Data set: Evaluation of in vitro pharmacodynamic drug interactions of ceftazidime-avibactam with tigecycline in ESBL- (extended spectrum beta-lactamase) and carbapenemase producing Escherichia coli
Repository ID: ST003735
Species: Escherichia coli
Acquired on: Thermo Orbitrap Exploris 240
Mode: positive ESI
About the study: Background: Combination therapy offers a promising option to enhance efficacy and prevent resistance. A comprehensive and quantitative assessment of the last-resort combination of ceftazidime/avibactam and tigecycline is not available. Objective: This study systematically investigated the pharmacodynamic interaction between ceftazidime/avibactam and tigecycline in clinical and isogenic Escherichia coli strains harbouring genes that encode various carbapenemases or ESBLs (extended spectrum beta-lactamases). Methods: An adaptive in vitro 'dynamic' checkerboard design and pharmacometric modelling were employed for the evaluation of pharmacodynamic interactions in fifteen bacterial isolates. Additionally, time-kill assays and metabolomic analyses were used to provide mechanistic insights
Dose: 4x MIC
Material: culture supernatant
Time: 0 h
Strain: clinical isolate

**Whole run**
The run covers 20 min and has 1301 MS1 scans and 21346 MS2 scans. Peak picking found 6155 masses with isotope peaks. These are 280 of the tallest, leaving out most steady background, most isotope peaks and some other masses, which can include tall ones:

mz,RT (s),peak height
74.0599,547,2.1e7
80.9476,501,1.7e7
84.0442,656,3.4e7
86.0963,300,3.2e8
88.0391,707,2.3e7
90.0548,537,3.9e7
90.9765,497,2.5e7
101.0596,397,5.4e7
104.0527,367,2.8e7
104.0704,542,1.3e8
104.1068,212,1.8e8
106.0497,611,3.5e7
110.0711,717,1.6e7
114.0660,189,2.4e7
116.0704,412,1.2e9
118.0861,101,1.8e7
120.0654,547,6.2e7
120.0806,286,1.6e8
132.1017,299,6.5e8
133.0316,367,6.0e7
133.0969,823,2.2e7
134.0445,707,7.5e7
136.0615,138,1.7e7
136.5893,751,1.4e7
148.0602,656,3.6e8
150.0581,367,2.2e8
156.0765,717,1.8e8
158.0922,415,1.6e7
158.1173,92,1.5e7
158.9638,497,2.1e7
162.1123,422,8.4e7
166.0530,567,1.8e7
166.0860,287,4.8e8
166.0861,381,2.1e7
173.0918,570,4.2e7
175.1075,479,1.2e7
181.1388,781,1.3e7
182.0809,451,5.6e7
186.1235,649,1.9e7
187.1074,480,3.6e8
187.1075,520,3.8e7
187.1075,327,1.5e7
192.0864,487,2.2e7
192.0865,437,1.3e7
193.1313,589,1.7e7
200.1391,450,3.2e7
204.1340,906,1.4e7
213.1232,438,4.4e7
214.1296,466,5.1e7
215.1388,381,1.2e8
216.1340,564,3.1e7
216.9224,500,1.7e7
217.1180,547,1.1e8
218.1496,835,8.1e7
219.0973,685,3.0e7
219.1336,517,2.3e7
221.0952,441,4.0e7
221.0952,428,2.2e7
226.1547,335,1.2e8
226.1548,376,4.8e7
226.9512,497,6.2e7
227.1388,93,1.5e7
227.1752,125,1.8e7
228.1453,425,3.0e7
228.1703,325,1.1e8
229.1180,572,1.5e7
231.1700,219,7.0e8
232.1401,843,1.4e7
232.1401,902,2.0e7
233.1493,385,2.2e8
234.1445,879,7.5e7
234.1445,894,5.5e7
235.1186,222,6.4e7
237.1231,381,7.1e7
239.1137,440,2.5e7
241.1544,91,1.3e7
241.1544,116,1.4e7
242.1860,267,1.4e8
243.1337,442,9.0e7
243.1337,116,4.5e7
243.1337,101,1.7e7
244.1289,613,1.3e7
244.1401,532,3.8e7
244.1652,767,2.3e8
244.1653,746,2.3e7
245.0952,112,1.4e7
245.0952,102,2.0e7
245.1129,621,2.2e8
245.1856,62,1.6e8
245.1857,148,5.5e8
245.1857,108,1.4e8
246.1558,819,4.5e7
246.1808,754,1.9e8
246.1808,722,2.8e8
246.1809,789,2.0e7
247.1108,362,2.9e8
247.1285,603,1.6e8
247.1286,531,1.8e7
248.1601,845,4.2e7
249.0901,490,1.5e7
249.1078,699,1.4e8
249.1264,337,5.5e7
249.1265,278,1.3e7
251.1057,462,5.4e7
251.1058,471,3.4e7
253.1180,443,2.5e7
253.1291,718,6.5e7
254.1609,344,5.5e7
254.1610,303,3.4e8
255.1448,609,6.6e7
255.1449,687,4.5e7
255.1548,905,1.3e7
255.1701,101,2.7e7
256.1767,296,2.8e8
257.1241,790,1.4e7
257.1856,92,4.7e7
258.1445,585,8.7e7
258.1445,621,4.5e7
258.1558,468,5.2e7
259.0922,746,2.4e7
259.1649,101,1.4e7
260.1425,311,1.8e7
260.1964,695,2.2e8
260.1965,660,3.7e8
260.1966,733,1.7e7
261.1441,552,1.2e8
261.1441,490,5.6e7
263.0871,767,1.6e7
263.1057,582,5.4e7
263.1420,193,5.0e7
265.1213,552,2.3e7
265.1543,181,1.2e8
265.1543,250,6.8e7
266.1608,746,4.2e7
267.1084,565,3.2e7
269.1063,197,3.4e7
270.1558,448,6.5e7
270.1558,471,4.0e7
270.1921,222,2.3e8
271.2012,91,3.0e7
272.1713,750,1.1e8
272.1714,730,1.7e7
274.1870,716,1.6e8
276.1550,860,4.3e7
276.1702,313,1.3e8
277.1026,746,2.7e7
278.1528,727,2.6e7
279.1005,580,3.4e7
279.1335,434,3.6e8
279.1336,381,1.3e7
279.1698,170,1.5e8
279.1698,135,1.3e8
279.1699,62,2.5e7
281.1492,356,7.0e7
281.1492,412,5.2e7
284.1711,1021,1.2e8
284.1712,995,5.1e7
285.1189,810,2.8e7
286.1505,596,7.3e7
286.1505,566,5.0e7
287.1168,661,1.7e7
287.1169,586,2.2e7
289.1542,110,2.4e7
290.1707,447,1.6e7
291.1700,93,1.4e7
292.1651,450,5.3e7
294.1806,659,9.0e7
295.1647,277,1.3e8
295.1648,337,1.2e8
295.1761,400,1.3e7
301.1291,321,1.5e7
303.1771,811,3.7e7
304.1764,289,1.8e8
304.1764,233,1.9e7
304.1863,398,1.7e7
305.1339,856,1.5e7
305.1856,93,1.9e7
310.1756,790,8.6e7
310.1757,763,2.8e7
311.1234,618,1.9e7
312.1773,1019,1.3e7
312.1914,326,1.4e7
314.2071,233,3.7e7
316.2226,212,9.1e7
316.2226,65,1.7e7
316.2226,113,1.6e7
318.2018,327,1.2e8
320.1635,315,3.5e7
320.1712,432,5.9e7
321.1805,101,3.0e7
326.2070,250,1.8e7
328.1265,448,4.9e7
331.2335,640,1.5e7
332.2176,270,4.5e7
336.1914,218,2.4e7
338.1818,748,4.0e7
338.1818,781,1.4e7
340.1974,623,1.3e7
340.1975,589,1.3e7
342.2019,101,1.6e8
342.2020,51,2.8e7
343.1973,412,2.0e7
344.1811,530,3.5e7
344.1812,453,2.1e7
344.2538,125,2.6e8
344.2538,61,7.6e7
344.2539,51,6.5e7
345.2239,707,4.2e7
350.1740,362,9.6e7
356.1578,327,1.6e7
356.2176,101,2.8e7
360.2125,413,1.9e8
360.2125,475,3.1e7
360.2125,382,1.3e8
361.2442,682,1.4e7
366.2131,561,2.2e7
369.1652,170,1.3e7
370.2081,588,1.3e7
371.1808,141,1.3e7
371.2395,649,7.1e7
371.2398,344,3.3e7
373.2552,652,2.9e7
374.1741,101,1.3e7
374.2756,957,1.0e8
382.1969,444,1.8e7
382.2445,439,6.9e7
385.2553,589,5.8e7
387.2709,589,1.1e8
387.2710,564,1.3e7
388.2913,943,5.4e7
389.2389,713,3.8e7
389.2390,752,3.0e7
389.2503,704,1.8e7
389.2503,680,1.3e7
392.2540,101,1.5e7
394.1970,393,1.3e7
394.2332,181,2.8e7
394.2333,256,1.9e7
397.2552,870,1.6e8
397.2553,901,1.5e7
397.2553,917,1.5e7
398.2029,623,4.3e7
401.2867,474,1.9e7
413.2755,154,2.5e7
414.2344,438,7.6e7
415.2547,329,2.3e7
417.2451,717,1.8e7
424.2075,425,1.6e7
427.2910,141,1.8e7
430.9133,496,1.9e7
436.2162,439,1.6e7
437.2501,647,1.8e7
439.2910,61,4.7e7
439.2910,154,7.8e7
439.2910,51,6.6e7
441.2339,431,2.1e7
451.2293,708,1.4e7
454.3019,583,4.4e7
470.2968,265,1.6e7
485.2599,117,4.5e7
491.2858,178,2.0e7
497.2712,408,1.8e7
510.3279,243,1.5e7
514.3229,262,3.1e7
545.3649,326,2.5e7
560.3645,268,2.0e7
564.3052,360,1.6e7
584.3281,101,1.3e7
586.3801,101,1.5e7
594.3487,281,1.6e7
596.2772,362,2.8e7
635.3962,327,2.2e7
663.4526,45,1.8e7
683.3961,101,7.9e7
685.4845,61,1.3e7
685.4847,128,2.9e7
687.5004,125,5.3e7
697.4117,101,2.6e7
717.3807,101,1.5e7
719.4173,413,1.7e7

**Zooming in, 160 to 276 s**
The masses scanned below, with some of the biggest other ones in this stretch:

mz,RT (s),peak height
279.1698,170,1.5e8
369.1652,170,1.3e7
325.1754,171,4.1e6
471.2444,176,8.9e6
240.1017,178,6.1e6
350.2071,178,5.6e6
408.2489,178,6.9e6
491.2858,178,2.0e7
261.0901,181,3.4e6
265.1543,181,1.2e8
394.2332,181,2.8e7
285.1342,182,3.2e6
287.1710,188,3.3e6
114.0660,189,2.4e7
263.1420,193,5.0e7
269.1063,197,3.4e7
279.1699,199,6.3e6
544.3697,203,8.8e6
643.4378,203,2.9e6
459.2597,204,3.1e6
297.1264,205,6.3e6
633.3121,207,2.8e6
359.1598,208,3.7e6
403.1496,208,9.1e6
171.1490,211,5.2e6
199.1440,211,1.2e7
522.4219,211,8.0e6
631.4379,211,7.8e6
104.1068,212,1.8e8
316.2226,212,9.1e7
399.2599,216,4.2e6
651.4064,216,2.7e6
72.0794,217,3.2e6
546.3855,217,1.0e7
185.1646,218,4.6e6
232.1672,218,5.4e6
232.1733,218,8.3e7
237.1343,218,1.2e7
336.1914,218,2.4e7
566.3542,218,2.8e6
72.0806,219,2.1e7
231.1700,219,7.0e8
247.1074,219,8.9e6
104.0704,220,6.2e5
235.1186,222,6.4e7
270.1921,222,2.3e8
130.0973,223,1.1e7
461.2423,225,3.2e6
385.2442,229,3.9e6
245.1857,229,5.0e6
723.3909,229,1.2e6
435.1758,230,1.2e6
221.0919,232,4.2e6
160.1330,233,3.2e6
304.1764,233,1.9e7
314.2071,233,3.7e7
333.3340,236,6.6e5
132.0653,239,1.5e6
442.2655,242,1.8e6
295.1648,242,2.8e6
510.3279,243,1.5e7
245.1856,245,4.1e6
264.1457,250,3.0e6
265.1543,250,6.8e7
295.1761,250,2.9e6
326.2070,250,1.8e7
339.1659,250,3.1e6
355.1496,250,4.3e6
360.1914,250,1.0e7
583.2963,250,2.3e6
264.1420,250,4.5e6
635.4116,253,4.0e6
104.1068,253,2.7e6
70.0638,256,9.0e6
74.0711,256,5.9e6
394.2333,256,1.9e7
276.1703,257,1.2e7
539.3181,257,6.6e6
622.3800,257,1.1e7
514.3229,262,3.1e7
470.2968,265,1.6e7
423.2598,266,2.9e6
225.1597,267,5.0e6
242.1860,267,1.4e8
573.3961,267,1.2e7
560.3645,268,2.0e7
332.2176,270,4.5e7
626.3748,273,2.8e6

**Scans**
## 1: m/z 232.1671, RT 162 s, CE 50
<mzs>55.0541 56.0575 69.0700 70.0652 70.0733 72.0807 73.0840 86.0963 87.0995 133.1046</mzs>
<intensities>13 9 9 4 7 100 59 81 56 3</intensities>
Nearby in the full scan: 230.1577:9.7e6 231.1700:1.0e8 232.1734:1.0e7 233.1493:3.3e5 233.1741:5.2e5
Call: Fragments with one fitting formula: 86.0963 C5H12N+, 72.0807 C4H10N+, 69.0700 C5H9+, 55.0541 C4H7+. Often a marker: 86.0963 (leucine or isoleucine immonium); isomers are possible. The spectrum may be mixed.

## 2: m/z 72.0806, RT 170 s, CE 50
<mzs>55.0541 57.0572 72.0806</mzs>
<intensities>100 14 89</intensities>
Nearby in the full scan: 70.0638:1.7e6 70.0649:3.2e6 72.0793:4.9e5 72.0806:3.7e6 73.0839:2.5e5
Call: Best ion formula, uncertain: C4H10N+. May be an in-source fragment. Estimated probability 0.87.
Assigned peaks: 55.0541: C4H7+ (NH3 lost); 72.0806: C4H10N+ precursor

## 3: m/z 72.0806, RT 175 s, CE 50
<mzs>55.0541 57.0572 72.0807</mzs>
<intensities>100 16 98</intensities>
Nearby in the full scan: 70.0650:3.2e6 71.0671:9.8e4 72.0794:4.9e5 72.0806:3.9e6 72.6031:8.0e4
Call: The ion is C4H10N+. Estimated probability 1.00.
Assigned peaks: 55.0541: C4H7+ (NH3 lost); 72.0807: C4H10N+ precursor

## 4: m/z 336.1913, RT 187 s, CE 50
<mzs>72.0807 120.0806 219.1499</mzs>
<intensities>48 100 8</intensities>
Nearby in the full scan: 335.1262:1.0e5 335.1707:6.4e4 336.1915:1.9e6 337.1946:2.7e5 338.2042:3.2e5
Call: Ion C17H26N3O4+, likely [M+H]+ of C17H25N3O4; structure open. Estimated probability 0.99.
Chance of each structure for C17H25N3O4 [M+H]+: 0.12 Phe-Val-Ala, CC(NC(=O)C(NC(=O)C(N)Cc1ccccc1)C(C)C)C(=O)O; 0.08 Val-Phe-Ala, CC(NC(=O)C(Cc1ccccc1)NC(=O)C(N)C(C)C)C(=O)O; 0.80 none of these
Assigned peaks: 72.0807: C4H10N+; 120.0806: C8H10N+; 219.1499: C13H19N2O+ (C4H7NO3 lost)

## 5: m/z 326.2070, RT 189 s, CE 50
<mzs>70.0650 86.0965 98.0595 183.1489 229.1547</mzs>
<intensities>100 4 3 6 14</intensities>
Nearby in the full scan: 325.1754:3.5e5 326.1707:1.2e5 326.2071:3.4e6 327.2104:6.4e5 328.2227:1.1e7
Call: Ion C16H28N3O4+, likely [M+H]+ of C16H27N3O4; structure open. Estimated probability 0.99.
Chance of each structure for C16H27N3O4 [M+H]+: 0.16 Pro-Ile-Pro, CCC(C)C(NC(=O)C1CCCN1)C(=O)N1CCCC1C(=O)O; 0.08 Ile-Pro-Pro, CCC(C)C(N)C(=O)N1CCCC1C(=O)N1CCCC1C(=O)O; 0.07 Pro-Leu-Pro, CC(C)CC(NC(=O)C1CCCN1)C(=O)N1CCCC1C(=O)O; 0.69 none of these
Assigned peaks: 70.0650: C4H8N+; 86.0965: C5H12N+; 183.1489: C10H19N2O+ (C6H9NO3 lost); 229.1547: C11H21N2O3+ (C5H7NO lost)

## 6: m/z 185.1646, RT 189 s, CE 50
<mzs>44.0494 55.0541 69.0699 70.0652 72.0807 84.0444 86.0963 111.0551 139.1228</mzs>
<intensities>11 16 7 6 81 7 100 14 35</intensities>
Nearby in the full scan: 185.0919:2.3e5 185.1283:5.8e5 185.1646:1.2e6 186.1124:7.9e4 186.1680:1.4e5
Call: The ion is C10H21N2O+. Estimated probability 1.00. Class: Carboxylic acids and derivatives.
Assigned peaks: 44.0494: C2H6N+ (C8H15NO lost); 55.0541: C4H7+ (C6H14N2O lost); 69.0699: C5H9+ (C5H12N2O lost); 70.0652: C4H8N+ (C6H13NO lost); 72.0807: C4H10N+ (C6H11NO lost); 84.0444: C4H6NO+ (C6H15N lost); 86.0963: C5H12N+ (C5H9NO lost); 139.1228: C8H15N2+ (C2H6O lost)

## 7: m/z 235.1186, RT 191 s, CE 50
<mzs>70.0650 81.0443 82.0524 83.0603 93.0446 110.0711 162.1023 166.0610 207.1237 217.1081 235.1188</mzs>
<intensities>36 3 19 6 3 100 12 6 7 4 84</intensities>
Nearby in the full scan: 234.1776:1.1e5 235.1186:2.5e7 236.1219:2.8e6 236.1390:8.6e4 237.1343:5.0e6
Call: Cyclo(his-pro), C11H14N4O2, [M+H]+, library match (level 2). SMILES O=C1NC(Cc2cnc[nH]2)C(=O)N2CCCC12 No standard was run, so an isomer is possible.
Assigned peaks: 70.0650: C4H8N+ (C7H7N3O2 lost); 81.0443: C4H5N2+ (C7H10N2O2 lost); 83.0603: C4H7N2+ (C7H8N2O2 lost); 93.0446: C5H5N2+ (C6H10N2O2 lost); 110.0711: C5H8N3+ (C6H7NO2 lost); 162.1023: C9H12N3+ (C2H3NO2 lost); 166.0610: C7H8N3O2+ (C4H7N lost); 207.1237: C10H15N4O+ (CO lost); 217.1081: C11H13N4O+ (H2O lost); 235.1188: C11H15N4O2+ precursor

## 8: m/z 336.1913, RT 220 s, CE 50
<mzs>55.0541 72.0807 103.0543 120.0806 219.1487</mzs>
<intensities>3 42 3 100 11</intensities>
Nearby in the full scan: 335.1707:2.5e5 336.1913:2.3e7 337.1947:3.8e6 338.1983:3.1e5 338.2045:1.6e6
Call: Ion C17H26N3O4+, likely [M+H]+ of C17H25N3O4; structure open. Estimated probability 1.00.
Assigned peaks: 72.0807: C4H10N+; 120.0806: C8H10N+; 219.1487: C13H19N2O+ (C4H7NO3 lost)

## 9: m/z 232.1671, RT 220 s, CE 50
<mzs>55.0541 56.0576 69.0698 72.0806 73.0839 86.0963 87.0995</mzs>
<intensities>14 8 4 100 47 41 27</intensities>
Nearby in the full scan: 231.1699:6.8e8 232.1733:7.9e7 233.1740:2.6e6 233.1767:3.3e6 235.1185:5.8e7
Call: Fragments with one fitting formula: 86.0963 C5H12N+, 72.0806 C4H10N+, 55.0541 C4H7+. Often a marker: 86.0963 (leucine or isoleucine immonium); isomers are possible. The spectrum may be mixed.

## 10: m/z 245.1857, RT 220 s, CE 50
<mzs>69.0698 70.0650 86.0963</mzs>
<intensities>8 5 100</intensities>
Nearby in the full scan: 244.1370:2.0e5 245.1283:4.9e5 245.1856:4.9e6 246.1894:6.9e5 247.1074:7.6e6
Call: [M+H]+ of C12H24N2O3; a weak lead is H-Leu-Ile-OH, CCC(C)C(NC(=O)C(N)CC(C)C)C(=O)O or something close to it. Estimated probability 0.58. Class: Carboxylic acids and derivatives.
Assigned peaks: 69.0698: C5H9+ (C7H16N2O3 lost); 70.0650: C4H8N+ (C8H17NO3 lost); 86.0963: C5H12N+ (C7H13NO3 lost)

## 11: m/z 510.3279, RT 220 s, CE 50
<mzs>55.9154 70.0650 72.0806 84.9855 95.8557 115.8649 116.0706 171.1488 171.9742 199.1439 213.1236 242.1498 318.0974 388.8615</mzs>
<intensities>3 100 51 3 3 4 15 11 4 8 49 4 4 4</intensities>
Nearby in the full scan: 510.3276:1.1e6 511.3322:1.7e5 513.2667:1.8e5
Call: [M+H]+ of C25H43N5O6; a weak lead is CC(C)C(N)C(=O)NC(C(=O)NC(C(=O)N1CCCC1C(=O)N1CCCC1C(=O)O)C(C)C)C(C)C or something close to it. Estimated probability 0.53.
Chance of each structure for C25H43N5O6 [M+H]+: 0.47 CC(C)C(N)C(=O)NC(C(=O)NC(C(=O)N1CCCC1C(=O)N1CCCC1C(=O)O)C(C)C)C(C)C; 0.53 none of these
Assigned peaks: 70.0650: C4H8N+; 72.0806: C4H10N+; 116.0706: C5H10NO2+; 171.1488: C9H19N2O+; 199.1439: C10H19N2O2+; 213.1236: C10H17N2O3+

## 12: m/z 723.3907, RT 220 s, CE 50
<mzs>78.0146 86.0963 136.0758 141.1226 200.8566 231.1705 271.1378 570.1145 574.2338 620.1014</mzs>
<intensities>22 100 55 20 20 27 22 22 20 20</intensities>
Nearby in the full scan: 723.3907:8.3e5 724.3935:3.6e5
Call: Fragments with one fitting formula: 136.0758 C8H10NO+, 86.0963 C5H12N+. Often a marker: 136.0758 (tyrosine immonium), 86.0963 (leucine or isoleucine immonium); isomers are possible.

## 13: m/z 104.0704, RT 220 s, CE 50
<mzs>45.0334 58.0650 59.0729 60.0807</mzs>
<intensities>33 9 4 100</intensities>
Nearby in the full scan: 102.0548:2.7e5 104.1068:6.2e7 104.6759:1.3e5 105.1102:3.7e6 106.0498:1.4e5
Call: Ion C4H10NO2+, likely [M+H]+ of C4H9NO2; structure open. Estimated probability 0.72. The spectrum may be mixed.
Assigned peaks: 45.0334: C2H5O+ (C2H5NO lost); 58.0650: C3H8N+ (CH2O2 lost); 60.0807: C3H10N+ (CO2 lost)

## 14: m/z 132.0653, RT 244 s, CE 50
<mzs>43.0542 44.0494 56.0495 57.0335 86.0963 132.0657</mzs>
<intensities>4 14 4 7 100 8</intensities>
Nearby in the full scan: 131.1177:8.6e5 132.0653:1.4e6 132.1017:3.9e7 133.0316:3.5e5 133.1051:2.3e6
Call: The ion is C5H10NO3+. Much of the strong signal is not assigned to this ion. The spectrum may be mixed.

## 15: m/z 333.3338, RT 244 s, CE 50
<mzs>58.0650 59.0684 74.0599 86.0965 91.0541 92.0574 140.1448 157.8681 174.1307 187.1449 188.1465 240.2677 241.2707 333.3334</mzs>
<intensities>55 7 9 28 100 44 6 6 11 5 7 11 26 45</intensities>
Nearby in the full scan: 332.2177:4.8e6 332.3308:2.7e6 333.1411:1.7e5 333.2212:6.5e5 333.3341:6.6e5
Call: [M]+ of C23H42N; a weak lead is Benzyl-dimethyl-tetradecylammonium, CCCCCCCCCCCCCC[N+](C)(C)Cc1ccccc1 or something close to it. What was isolated is the M+1 isotope of that ion. Estimated probability 0.69. The spectrum may be mixed.

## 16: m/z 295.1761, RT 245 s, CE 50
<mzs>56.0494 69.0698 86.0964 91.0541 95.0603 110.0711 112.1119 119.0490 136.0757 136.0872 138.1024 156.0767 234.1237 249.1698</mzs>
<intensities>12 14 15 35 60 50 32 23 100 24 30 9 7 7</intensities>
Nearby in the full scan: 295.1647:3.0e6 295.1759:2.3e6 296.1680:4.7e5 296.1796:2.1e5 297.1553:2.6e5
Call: Best ion formula, uncertain: C14H23N4O3+. Estimated probability 0.64. The spectrum may be mixed.
Assigned peaks: 56.0494: C3H6N+; 69.0698: C5H9+; 86.0964: C5H12N+; 91.0541: C7H7+; 95.0603: C5H7N2+; 110.0711: C5H8N3+ (C9H15NO3 lost); 112.1119: C7H14N+ (C7H9N3O3 lost); 119.0490: C8H7O+ (C6H16N4O2 lost); 136.0757: C8H10NO+ (C6H13N3O2 lost); 136.0872: C7H10N3+ (C7H13NO3 lost); 138.1024: C7H12N3+ (C7H11NO3 lost); 156.0767: C6H10N3O2+ (C8H13NO lost); 234.1237: C12H16N3O2+ (C2H7NO lost); 249.1698: C13H21N4O+ (CH2O2 lost)

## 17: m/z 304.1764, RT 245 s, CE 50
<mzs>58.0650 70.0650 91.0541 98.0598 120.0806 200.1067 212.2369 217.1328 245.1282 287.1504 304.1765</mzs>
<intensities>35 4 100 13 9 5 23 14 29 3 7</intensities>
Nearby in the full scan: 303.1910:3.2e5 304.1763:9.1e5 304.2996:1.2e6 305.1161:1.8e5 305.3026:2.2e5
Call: Likely N=C(N)NCCCC1NC(=O)C(Cc2ccccc2)NC1=O or a close isomer (C15H21N5O2, [M+H]+). Estimated probability 0.76. The spectrum may be mixed.
Assigned peaks: 58.0650: C3H8N+; 70.0650: C4H8N+; 91.0541: C7H7+; 98.0598: C5H8NO+; 120.0806: C8H10N+ (C7H12N4O2 lost); 200.1067: C13H14NO+ (C2H8N4O lost); 217.1328: C13H17N2O+ (C2H5N3O lost); 245.1282: C14H17N2O2+ (CH5N3 lost); 304.1765: C15H22N5O2+ precursor

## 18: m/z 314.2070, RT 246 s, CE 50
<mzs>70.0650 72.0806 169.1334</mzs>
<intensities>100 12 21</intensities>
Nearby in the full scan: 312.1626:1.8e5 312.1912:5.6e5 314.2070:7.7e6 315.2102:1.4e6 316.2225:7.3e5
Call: [M+H]+ of C15H27N3O4; a weak lead is Pro-Val-Val, CC(C)C(NC(=O)C(NC(=O)C1CCCN1)C(C)C)C(=O)O or something close to it. Estimated probability 0.67.
Assigned peaks: 70.0650: C4H8N+; 72.0806: C4H10N+; 169.1334: C9H17N2O+ (C6H11NO3 lost)

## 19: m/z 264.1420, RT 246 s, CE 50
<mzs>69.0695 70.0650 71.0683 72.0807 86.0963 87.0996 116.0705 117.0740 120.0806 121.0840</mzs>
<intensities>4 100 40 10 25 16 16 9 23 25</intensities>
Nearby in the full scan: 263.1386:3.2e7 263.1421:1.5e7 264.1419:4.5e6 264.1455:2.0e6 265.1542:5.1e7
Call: Best ion formula, uncertain: C14H19N2O3+. What was isolated is the M+1 isotope of that ion. Estimated probability 0.79.

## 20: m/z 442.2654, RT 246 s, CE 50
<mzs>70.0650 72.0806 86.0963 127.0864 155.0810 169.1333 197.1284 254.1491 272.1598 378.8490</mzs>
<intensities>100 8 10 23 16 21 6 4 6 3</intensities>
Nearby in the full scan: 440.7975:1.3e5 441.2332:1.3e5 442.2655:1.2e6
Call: [M+H]+ of C20H35N5O6; a weak lead is CC(C)CC(N)C(=O)N1CCCC1C(=O)NCC(=O)NC(C(=O)NCC(=O)O)C(C)C or something close to it. Estimated probability 0.51. Class: Polypeptides.
Assigned peaks: 70.0650: C4H8N+; 72.0806: C4H10N+; 86.0963: C5H12N+; 127.0864: C6H11N2O+; 155.0810: C7H11N2O2+; 169.1333: C9H17N2O+; 197.1284: C10H17N2O2+; 272.1598: C12H22N3O4+ (C8H14N2O2 lost)

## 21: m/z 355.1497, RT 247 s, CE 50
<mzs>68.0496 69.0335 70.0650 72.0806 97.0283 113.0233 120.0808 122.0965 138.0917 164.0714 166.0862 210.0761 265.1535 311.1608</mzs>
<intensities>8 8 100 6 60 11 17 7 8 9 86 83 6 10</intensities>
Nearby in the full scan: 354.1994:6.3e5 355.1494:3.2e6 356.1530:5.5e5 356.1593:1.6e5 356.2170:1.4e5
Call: Ion C16H23N2O7+, likely [M+H]+ of C16H22N2O7; structure open. Estimated probability 0.89. Class: Carboxylic acids and derivatives.
Assigned peaks: 68.0496: C4H6N+; 69.0335: C4H5O+; 70.0650: C4H8N+; 72.0806: C4H10N+; 97.0283: C5H5O2+; 113.0233: C5H5O3+; 120.0808: C8H10N+; 122.0965: C8H12N+; 138.0917: C8H12NO+; 164.0714: C9H10NO2+ (C7H13NO5 lost); 166.0862: C9H12NO2+ (C7H11NO5 lost); 210.0761: C10H12NO4+ (C6H11NO3 lost); 265.1535: C14H21N2O3+ (C2H2O4 lost); 311.1608: C15H23N2O5+ (CO2 lost)

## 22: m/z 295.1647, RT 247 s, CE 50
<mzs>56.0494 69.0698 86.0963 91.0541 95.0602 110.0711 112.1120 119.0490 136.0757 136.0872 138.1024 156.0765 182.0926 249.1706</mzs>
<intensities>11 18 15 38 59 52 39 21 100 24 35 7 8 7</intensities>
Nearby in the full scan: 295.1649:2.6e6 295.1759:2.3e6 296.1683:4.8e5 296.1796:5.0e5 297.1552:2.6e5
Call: [M+H]+ of C15H22N2O4; a weak lead is H-Tyr-Ile-OH, CCC(C)C(NC(=O)C(N)Cc1ccc(O)cc1)C(=O)O or something close to it. Estimated probability 0.60. Class: Carboxylic acids and derivatives.
Chance of each structure for C15H22N2O4 [M+H]+: 0.25 H-Tyr-Ile-OH, CCC(C)C(NC(=O)C(N)Cc1ccc(O)cc1)C(=O)O; 0.07 H-Tyr-Leu-OH, CC(C)CC(NC(=O)C(N)Cc1ccc(O)cc1)C(=O)O; 0.68 none of these
Assigned peaks: 56.0494: C3H6N+; 69.0698: C5H9+; 86.0963: C5H12N+; 91.0541: C7H7+; 95.0602: C5H7N2+; 112.1120: C7H14N+ (C8H9NO4 lost); 119.0490: C8H7O+ (C7H16N2O3 lost); 136.0757: C8H10NO+ (C7H13NO3 lost); 136.0872: C9H12O+•

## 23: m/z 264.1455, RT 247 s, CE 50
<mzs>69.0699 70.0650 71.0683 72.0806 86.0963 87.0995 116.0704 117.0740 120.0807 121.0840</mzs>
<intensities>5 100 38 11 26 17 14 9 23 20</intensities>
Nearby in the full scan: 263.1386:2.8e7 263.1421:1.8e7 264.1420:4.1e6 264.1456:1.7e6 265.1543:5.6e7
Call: Ion C11H23N2O3S+, likely [M+H]+ of C11H22N2O3S; structure open. Estimated probability 0.93. Class: Carboxylic acids and derivatives. What was isolated is the M+1 isotope of that ion. The spectrum may be mixed.

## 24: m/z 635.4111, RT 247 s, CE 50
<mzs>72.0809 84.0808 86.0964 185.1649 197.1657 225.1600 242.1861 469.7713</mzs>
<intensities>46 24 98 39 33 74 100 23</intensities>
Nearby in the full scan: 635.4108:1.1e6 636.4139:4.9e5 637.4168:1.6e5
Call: Best ion formula, uncertain: C32H55N6O7+. Estimated probability 0.56.
Assigned peaks: 72.0809: C4H10N+; 84.0808: C5H10N+; 86.0964: C5H12N+; 185.1649: C10H21N2O+; 225.1600: C12H21N2O2+; 242.1861: C12H24N3O2+

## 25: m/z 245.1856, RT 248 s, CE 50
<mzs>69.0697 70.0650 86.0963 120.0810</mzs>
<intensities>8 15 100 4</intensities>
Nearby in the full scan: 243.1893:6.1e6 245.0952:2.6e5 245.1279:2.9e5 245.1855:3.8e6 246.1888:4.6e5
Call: [M+H]+ of C12H24N2O3; a weak lead is H-Leu-Ile-OH, CCC(C)C(NC(=O)C(N)CC(C)C)C(=O)O or something close to it. Estimated probability 0.58.
Assigned peaks: 69.0697: C5H9+ (C7H16N2O3 lost); 70.0650: C4H8N+ (C8H17NO3 lost); 86.0963: C5H12N+ (C7H13NO3 lost)

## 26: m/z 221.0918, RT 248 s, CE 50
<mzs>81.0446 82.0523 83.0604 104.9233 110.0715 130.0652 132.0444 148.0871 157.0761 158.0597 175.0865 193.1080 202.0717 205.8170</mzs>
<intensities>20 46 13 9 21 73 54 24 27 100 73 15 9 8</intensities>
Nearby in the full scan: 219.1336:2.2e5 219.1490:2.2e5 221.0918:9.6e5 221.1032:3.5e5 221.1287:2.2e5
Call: [M+H]+ of C11H12N2O3; best candidate, uncertain: Oxindolylalanine, NC(CC1C(=O)Nc2ccccc21)C(=O)O. Estimated probability 0.58.
Chance of each structure for C11H12N2O3 [M+H]+: 0.58 Oxindolylalanine, NC(CC1C(=O)Nc2ccccc21)C(=O)O; 0.06 O=C(O)C1CC2c3ccccc3NOC2N1; 0.05 O=C(O)C1CC2(O)c3ccccc3NC2N1; 0.31 none of these
Assigned peaks: 81.0446: C4H5N2+ (C7H8O3 lost); 83.0604: C4H7N2+ (C7H6O3 lost); 130.0652: C9H8N+ (C2H5NO3 lost); 132.0444: C8H6NO+ (C3H7NO2 lost); 157.0761: C10H9N2+ (CH2O2 + H2O lost); 158.0597: C10H8NO+ (CH5NO2 lost); 175.0865: C10H11N2O+ (CH2O2 lost)

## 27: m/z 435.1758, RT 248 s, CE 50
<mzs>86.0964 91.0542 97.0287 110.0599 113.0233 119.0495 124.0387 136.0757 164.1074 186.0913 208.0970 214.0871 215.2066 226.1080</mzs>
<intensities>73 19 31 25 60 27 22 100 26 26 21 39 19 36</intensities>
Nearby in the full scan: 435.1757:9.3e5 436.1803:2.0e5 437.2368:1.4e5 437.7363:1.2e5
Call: Fragments with one fitting formula: 136.0757 C8H10NO+, 113.0233 C5H5O3+, 110.0599 C6H8NO+, 97.0287 C5H5O2+, 91.0542 C7H7+, 86.0964 C5H12N+. Often a marker: 136.0757 (tyrosine immonium), 91.0542 (benzyl or tropylium), 86.0964 (leucine or isoleucine immonium); isomers are possible.

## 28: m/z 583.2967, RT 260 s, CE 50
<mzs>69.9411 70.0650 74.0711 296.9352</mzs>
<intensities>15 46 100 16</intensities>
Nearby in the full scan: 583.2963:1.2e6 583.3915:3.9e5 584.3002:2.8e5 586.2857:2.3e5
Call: Best ion formula, uncertain: C27H43N4O10+. Another ion of the same compound would help confirm this. Estimated probability 0.68.
Assigned peaks: 70.0650: C4H8N+

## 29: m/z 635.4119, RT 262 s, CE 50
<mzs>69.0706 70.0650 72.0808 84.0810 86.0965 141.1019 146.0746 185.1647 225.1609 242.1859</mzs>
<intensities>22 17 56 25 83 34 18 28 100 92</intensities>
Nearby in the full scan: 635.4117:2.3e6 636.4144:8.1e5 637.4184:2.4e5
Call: Best ion formula, uncertain: C32H55N6O7+. Estimated probability 0.56.
Assigned peaks: 69.0706: C5H9+; 70.0650: C4H8N+; 72.0808: C4H10N+; 84.0810: C5H10N+; 86.0965: C5H12N+; 141.1019: C7H13N2O+; 185.1647: C10H21N2O+; 242.1859: C12H24N3O2+

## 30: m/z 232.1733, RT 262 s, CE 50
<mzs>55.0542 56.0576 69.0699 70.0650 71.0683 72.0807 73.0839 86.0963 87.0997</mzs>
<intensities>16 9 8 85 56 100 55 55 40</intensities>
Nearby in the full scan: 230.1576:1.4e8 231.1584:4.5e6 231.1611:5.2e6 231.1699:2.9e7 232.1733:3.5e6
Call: [M+H]+ of C11H22N2O3; a weak lead is ValylIsoleucine, CCC(C)C(NC(=O)C(N)C(C)C)C(=O)O or something close to it. Estimated probability 0.51. Class: Carboxylic acids and derivatives. What was isolated is the M+1 isotope of that ion.

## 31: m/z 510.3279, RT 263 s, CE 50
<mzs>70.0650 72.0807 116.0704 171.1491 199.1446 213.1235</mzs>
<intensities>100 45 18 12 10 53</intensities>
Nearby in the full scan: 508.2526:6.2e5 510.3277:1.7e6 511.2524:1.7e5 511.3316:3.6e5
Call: [M+H]+ of C25H43N5O6; a weak lead is CC(C)C(N)C(=O)NC(C(=O)NC(C(=O)N1CCCC1C(=O)N1CCCC1C(=O)O)C(C)C)C(C)C or something close to it. Estimated probability 0.53. Class: Polypeptides.
Chance of each structure for C25H43N5O6 [M+H]+: 0.47 CC(C)C(N)C(=O)NC(C(=O)NC(C(=O)N1CCCC1C(=O)N1CCCC1C(=O)O)C(C)C)C(C)C; 0.53 none of these
Assigned peaks: 70.0650: C4H8N+; 72.0807: C4H10N+; 116.0704: C5H10NO2+; 171.1491: C9H19N2O+; 199.1446: C10H19N2O2+; 213.1235: C10H17N2O3+

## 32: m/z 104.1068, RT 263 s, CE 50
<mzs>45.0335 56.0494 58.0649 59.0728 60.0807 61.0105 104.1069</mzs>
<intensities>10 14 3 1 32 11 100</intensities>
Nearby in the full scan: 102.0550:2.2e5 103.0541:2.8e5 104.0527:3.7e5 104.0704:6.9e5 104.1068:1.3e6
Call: Likely Choline, C[N+](C)(C)CCO (C5H14NO, [M]+). Estimated probability 0.89. Class: Organonitrogen compounds.
Chance of each structure for C5H14NO [M]+: 0.89 Choline, C[N+](C)(C)CCO; 0.11 none of these
Assigned peaks: 45.0335: C2H5O+ (C3H9N lost); 56.0494: C3H6N+; 58.0649: C3H8N+ dimethyliminium; 60.0807: C3H10N+ protonated trimethylamine; 104.1069: C5H14NO+ precursor

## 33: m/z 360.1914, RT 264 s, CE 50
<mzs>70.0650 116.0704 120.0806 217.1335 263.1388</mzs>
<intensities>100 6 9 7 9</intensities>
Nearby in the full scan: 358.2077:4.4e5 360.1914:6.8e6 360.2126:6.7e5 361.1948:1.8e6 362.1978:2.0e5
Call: Likely Pro-Pro-Phe, O=C(O)C(Cc1ccccc1)NC(=O)C1CCCN1C(=O)C1CCCN1 or a close isomer (C19H25N3O4, [M+H]+). Estimated probability 0.73.
Assigned peaks: 70.0650: C4H8N+; 116.0704: C5H10NO2+; 120.0806: C8H10N+; 217.1335: C13H17N2O+ (C6H9NO3 lost); 263.1388: C14H19N2O3+ (C5H7NO lost)

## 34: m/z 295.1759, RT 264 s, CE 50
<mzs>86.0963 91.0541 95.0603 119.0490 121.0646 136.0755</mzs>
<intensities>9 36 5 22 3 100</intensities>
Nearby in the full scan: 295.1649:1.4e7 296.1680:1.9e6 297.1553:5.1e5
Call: Best ion formula, uncertain: C14H23N4O3+. Estimated probability 0.64. The spectrum may be mixed.
Assigned peaks: 86.0963: C5H12N+; 91.0541: C7H7+; 95.0603: C5H7N2+; 119.0490: C8H7O+ (C6H16N4O2 lost); 136.0755: C8H10NO+ (C6H13N3O2 lost)

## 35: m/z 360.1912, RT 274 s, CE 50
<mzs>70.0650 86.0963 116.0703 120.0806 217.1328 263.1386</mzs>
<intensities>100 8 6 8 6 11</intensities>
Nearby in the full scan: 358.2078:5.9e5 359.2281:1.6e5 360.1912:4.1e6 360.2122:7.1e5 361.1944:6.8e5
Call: Likely Pro-Pro-Phe, O=C(O)C(Cc1ccccc1)NC(=O)C1CCCN1C(=O)C1CCCN1 or a close isomer (C19H25N3O4, [M+H]+). Estimated probability 0.73. Class: Polypeptides.
Assigned peaks: 70.0650: C4H8N+; 86.0963: C5H12N+; 116.0703: C5H10NO2+; 120.0806: C8H10N+; 217.1328: C13H17N2O+ (C6H9NO3 lost); 263.1386: C14H19N2O3+ (C5H7NO lost)

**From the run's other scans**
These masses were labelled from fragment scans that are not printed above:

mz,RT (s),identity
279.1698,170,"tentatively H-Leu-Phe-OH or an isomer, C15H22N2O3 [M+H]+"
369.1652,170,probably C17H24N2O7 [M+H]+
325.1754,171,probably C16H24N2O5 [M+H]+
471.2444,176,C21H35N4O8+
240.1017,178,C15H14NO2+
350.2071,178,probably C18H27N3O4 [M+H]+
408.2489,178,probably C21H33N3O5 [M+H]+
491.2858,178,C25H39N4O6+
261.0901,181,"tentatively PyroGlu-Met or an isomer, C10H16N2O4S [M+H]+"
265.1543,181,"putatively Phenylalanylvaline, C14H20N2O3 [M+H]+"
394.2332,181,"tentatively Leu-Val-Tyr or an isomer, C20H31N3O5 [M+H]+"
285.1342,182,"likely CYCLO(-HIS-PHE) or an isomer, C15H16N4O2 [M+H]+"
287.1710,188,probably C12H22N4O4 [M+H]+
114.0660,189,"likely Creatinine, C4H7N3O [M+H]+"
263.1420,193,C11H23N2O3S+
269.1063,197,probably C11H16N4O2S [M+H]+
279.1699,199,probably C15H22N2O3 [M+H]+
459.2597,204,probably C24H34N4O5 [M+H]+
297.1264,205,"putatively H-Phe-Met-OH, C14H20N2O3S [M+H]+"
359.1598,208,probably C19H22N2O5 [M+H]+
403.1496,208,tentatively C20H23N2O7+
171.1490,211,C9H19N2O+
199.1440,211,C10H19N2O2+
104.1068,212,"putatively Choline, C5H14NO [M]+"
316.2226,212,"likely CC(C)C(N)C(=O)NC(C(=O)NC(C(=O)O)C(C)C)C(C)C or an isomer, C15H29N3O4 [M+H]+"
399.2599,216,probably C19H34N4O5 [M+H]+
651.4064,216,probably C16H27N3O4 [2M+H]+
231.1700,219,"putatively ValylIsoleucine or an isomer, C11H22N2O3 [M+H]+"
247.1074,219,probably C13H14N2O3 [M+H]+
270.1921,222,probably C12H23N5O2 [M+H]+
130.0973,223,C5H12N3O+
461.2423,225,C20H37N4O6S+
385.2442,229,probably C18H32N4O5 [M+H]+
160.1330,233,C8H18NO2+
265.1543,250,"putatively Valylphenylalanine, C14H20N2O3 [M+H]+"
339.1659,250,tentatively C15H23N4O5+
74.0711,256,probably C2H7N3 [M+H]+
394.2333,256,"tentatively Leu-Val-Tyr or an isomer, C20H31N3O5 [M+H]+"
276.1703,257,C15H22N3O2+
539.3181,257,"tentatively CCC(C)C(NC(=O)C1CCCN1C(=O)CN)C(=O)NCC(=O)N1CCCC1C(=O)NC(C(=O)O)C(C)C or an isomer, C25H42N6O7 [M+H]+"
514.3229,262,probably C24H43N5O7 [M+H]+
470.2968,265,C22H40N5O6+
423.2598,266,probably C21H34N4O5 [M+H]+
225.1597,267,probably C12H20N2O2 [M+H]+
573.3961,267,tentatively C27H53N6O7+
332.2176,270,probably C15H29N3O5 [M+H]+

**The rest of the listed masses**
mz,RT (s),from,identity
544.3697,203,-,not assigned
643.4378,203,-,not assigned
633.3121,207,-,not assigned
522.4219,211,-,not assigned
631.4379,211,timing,probably [2M+H]+ of the molecule that gives 316.2226 (likely CC(C)C(N)C(=O)NC(C(=O)NC(C(=O)O)C(C)C)C(C)C or an isomer)
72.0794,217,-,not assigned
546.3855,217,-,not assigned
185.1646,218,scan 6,C10H21N2O+
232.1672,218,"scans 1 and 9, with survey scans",probably an isotope peak of 231.1700
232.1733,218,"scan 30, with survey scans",probably an isotope peak of 231.1700
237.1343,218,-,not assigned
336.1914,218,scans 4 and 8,probably C17H25N3O4 [M+H]+
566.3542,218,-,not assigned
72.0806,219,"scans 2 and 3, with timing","C4H10N+, probably an in-source fragment of the molecule that gives 336.1914 (C17H25N3O4)"
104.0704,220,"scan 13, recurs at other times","probably C4H9NO2 [M+H]+ (the spectrum may be mixed) (perhaps background, or a peak's tail)"
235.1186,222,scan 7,"putatively Cyclo(his-pro), C11H14N4O2 [M+H]+"
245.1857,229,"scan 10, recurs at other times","tentatively H-Leu-Ile-OH or an isomer, C12H24N2O3 [M+H]+ (perhaps background, or a peak's tail)"
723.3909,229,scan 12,not assigned
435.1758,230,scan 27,not assigned
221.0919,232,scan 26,"tentatively Oxindolylalanine, C11H12N2O3 [M+H]+"
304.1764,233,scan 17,"likely N=C(N)NCCCC1NC(=O)C(Cc2ccccc2)NC1=O or an isomer, C15H21N5O2 [M+H]+ (the spectrum may be mixed)"
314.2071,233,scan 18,"tentatively Pro-Val-Val or an isomer, C15H27N3O4 [M+H]+"
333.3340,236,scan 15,perhaps an isotope peak of C23H42N+
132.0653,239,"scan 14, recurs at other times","probably C5H10NO3+ (the spectrum may be mixed) (perhaps background, or a peak's tail)"
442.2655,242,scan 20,"tentatively CC(C)CC(N)C(=O)N1CCCC1C(=O)NCC(=O)NC(C(=O)NCC(=O)O)C(C)C or an isomer, C20H35N5O6 [M+H]+"
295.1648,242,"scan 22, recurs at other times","tentatively H-Tyr-Ile-OH or an isomer, C15H22N2O4 [M+H]+ (perhaps background, or a peak's tail)"
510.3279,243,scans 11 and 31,"tentatively CC(C)C(N)C(=O)NC(C(=O)NC(C(=O)N1CCCC1C(=O)N1CCCC1C(=O)O)C(C)C)C(C)C or an isomer, C25H43N5O6 [M+H]+"
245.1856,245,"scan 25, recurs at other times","tentatively H-Leu-Ile-OH or an isomer, C12H24N2O3 [M+H]+ (perhaps background, or a peak's tail)"
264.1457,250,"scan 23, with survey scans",probably an isotope peak of 263.1422
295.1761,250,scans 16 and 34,tentatively C14H23N4O3+ (the spectrum may be mixed)
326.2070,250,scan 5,probably C16H27N3O4 [M+H]+
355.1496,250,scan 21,probably C16H22N2O7 [M+H]+
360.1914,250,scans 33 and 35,"likely Pro-Pro-Phe or an isomer, C19H25N3O4 [M+H]+"
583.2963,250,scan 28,tentatively C27H43N4O10+
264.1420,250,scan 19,perhaps an isotope peak of C14H19N2O3+
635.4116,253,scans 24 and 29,tentatively C32H55N6O7+
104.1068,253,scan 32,"likely Choline, C5H14NO [M]+"
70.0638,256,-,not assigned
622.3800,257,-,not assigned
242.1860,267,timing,probably [M+NH4]+ of the molecule that gives 225.1597 (C12H20N2O2)
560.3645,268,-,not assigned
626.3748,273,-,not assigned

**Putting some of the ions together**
- At 212 s, 2 masses probably come from one molecule, likely CC(C)C(N)C(=O)NC(C(=O)NC(C(=O)O)C(C)C)C(C)C or an isomer (C15H29N3O4): 316.2226 [M+H]+ and 631.4379 [2M+H]+.
- At 218 s, 2 masses probably come from one molecule, C17H25N3O4: 336.1914 [M+H]+ and 72.0806 fragment.
- At 267 s, 2 masses probably come from one molecule, C12H20N2O2: 225.1597 [M+H]+ and 242.1860 [M+NH4]+.